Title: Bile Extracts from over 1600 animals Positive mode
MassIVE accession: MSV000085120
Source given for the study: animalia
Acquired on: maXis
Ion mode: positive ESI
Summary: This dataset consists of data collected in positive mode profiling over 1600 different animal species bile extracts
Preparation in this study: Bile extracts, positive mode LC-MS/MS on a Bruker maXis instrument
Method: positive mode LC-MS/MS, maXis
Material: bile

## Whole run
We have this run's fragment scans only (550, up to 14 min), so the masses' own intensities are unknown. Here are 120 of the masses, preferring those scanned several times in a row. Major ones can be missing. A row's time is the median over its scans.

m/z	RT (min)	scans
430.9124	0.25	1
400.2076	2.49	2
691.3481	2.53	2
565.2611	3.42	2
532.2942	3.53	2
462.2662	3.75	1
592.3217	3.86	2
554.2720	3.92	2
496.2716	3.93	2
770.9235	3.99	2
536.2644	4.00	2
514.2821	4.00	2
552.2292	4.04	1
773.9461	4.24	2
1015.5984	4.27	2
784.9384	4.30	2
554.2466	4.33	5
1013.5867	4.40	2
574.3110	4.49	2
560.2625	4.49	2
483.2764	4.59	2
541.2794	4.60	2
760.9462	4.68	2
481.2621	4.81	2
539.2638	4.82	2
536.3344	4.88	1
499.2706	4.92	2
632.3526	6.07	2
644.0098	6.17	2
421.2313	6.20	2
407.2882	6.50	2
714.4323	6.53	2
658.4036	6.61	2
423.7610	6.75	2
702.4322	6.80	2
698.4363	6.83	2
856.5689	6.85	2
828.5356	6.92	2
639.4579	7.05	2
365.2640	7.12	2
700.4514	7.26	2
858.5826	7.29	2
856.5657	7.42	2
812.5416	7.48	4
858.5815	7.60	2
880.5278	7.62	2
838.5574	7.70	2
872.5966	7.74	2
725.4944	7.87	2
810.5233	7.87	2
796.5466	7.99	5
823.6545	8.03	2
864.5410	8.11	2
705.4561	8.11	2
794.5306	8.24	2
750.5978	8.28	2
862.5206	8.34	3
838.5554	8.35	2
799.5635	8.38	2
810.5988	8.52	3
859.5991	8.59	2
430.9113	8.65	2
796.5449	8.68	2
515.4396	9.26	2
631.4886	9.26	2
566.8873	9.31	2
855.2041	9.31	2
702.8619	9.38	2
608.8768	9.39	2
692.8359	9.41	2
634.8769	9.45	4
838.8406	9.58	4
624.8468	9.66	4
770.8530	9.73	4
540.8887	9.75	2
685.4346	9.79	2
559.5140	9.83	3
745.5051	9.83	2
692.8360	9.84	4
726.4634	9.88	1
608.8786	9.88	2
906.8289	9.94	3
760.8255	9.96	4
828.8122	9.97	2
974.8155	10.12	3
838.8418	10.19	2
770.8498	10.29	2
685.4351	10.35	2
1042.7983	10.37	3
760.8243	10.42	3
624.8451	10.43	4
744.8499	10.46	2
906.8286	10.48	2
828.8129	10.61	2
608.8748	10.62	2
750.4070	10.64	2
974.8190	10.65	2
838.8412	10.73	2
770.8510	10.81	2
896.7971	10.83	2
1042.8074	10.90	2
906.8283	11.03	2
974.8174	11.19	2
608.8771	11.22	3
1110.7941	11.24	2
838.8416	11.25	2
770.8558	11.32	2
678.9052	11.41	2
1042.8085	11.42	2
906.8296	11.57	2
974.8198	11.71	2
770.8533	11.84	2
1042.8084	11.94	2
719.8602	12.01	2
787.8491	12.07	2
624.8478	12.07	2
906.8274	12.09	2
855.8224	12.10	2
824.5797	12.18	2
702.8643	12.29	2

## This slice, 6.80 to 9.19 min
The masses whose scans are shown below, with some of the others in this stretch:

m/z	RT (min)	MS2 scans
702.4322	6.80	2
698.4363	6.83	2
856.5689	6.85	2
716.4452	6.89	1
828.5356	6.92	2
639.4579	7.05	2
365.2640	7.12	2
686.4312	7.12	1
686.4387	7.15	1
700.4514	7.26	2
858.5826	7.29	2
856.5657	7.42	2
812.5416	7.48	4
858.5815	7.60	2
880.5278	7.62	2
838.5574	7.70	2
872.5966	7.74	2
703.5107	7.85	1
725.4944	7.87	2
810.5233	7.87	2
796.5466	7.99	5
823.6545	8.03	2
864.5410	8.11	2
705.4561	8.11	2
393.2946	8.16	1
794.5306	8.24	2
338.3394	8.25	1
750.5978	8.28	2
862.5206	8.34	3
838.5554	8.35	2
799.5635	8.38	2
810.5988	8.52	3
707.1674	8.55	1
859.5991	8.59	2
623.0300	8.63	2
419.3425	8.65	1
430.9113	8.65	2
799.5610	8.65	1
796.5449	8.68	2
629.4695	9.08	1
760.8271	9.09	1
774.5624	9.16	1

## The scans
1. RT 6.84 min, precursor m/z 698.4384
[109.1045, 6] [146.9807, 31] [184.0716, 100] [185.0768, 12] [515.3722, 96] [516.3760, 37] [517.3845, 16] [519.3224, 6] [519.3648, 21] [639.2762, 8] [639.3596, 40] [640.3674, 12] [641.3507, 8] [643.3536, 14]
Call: Composition C35H66NNaO9P+; not identified further. (p = 0.93). Likely class: Glycerophospholipids.
Fragment ions: m/z 146.9807 C2H5NaO4P+ | m/z 517.3845 C30H54NaO5+ | m/z 519.3224 C28H49NaO5P+ | m/z 639.3596 C32H57NaO9P+ loss of C3H9N | m/z 640.3674 C32H58NaO9P+•

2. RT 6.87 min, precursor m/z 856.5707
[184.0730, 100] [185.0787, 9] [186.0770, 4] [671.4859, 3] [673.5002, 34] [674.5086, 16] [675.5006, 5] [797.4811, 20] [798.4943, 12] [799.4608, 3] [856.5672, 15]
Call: Tentative composition C44H84NNaO11P+. (p = 0.59)

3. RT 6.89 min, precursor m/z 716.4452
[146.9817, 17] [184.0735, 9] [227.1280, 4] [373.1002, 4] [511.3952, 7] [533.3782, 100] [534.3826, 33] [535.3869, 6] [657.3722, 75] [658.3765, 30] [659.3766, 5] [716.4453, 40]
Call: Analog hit: PC 21:1;O2 | [M+Na]+ | delta +84.0939 | +C6H12. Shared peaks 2, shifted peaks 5. Ion C35H68NNaO10P+, neutral C35H68NO10P. Most simply C6H12 more (longer chain), position undetermined. The scaffold is a hypothesis.
Fragment ions: m/z 146.9817 C2H5NaO4P+ | m/z 657.3722 C32H59NaO10P+ loss of C3H9N | m/z 716.4453 C35H68NNaO10P+ precursor

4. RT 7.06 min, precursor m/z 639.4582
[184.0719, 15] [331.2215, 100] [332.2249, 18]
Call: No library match. Tentative formulas, best first: C35H63N2O8+ 0.08.

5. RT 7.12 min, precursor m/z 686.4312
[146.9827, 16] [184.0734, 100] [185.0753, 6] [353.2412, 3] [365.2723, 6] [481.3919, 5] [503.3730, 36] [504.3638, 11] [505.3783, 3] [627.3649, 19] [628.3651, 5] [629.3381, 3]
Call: Composition C34H66NNaO9P+; not identified further. (p = 0.97). Likely class: Glycerophospholipids.
Fragment ions: m/z 504.3638 C28H51NNaO5+ | m/z 627.3649 C31H57NaO9P+ loss of C3H9N

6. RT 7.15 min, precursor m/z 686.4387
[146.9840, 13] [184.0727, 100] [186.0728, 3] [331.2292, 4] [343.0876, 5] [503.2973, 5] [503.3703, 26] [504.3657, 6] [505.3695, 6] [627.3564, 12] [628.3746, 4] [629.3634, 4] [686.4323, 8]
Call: Composition C34H66NNaO9P+; not identified further. (p = 0.97). Likely class: Glycerophospholipids.
Fragment ions: m/z 146.9840 C4H4O4P+ | m/z 504.3657 C28H51NNaO5+ | m/z 686.4323 C34H66NNaO9P+ precursor

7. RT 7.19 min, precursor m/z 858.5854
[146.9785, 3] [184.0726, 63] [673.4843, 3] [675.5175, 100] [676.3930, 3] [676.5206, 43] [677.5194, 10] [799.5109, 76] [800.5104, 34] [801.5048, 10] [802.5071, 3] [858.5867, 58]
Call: Ion C46H85NO11P+, likely [M+H]+ of C46H84NO11P; structure open. A better scan would help confirm this. (p = 0.71).
Fragment ions: m/z 675.5175 C41H71O7+ | m/z 799.5109 C43H76O11P+ loss of C3H9N | m/z 800.5104 C42H75NO11P+ loss of C4H10 | m/z 858.5867 C46H85NO11P+ precursor

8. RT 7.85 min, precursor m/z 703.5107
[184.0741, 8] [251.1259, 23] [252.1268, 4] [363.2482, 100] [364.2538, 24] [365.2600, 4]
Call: Composition C40H72NaO8+; not identified further. (p = 0.99).
Fragment ions: m/z 251.1259 C12H20NaO4+ | m/z 363.2482 C20H36NaO4+

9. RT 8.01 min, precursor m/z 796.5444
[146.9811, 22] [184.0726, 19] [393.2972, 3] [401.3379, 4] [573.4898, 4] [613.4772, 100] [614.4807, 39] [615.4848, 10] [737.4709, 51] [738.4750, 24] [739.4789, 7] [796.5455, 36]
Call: Tentatively the lipid PC 34:2;O (C42H80NO9P, [M+Na]+). (p = 0.60).
Fragment ions: m/z 146.9811 C2H5NaO4P+ | m/z 401.3379 C25H46NaO2+ | m/z 737.4709 C39H71NaO9P+ loss of C3H9N | m/z 796.5455 C42H80NNaO9P+ precursor

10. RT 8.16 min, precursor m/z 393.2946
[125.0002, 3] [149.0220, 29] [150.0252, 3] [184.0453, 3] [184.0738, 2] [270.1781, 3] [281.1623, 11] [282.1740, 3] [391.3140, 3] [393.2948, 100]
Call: Tentative composition C22H42NaO4+. A better scan would help confirm this.

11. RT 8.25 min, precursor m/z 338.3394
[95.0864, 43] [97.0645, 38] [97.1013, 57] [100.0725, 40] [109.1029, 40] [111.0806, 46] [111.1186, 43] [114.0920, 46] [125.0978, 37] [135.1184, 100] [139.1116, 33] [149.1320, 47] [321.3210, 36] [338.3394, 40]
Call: Composition C22H44NO+; not identified further. (p = 1.00). Likely class: Fatty Acyls.
Fragment ions: m/z 95.0864 C7H11+ | m/z 97.0645 C6H9O+ | m/z 97.1013 C7H13+ | m/z 111.0806 C7H11O+ | m/z 114.0920 C6H12NO+ | m/z 139.1116 C9H15O+ | m/z 149.1320 C11H17+ | m/z 338.3394 C22H44NO+ precursor

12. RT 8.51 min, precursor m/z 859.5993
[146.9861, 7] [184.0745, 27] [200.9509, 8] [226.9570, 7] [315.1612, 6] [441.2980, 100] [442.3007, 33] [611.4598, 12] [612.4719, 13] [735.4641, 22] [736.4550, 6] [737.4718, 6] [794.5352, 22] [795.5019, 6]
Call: Composition C52H84NaO8+; not identified further. A better scan would help confirm this.

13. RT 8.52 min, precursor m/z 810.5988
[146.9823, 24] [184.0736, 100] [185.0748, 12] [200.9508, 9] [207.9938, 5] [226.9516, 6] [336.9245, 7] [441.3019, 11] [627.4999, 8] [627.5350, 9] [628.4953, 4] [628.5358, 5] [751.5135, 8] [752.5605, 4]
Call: Probably PC 38:4, C46H84NO8P, as [M+H]+. (p = 0.78).
Fragment ions: m/z 627.4999 C40H67O5+ | m/z 627.5350 C41H71O4+

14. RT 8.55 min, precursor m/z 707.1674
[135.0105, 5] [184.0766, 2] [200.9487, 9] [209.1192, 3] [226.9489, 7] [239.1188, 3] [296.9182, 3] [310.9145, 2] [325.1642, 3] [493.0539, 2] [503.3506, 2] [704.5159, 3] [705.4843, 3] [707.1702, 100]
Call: Reads as siloxane background ion. A better scan would help confirm this. (p = 0.93)

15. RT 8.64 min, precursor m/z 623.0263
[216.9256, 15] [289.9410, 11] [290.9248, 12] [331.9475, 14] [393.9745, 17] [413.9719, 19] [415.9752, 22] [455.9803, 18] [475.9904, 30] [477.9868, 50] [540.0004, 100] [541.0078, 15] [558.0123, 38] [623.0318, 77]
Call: Reads as inorganic or metal-containing ion. A better scan would help confirm this. (p = 0.78)

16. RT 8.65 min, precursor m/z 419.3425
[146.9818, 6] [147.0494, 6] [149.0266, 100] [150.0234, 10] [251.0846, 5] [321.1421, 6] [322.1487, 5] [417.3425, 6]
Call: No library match. Tentative formulas, best first: C29H43N2+ 0.09.

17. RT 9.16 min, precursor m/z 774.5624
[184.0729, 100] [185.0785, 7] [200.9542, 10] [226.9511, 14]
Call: Composition C42H81NO9P+; not identified further. (p = 0.93) Likely class: Glycerophospholipids.

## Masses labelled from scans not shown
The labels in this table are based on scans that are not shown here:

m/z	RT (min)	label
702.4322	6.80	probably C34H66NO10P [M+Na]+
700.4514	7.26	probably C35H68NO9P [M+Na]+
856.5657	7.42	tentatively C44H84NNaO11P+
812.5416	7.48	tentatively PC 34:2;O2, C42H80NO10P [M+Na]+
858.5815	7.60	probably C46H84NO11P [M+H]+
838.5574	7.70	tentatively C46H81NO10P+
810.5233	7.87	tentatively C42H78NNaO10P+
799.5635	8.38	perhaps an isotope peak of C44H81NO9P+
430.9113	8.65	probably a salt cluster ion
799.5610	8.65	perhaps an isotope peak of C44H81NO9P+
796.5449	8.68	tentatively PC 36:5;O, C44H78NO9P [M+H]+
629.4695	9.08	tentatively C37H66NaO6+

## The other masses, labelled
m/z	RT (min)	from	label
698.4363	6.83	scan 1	C35H66NNaO9P+
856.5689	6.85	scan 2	tentatively C44H84NNaO11P+
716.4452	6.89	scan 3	probably C35H68NO10P [M+Na]+
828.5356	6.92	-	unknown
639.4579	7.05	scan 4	unknown
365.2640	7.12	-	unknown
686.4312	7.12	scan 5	C34H66NNaO9P+
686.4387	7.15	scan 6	C34H66NNaO9P+
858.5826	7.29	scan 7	probably C46H84NO11P [M+H]+
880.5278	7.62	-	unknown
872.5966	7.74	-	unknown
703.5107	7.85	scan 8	C40H72NaO8+
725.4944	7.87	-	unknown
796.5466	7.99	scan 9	tentatively PC 34:2;O, C42H80NO9P [M+Na]+
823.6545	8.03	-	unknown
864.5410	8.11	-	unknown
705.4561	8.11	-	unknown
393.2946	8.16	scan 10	tentatively C22H42NaO4+
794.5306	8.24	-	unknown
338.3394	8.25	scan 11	C22H44NO+
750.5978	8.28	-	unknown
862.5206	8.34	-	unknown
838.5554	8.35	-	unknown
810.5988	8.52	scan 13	likely PC 38:4, C46H84NO8P [M+H]+
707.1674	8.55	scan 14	probably a siloxane background ion
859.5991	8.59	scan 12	probably C52H84NaO8+
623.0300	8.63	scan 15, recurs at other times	probably an inorganic or metal-containing ion (perhaps background, or a peak's tail)
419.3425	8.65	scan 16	unknown
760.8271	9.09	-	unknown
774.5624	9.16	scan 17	C42H81NO9P+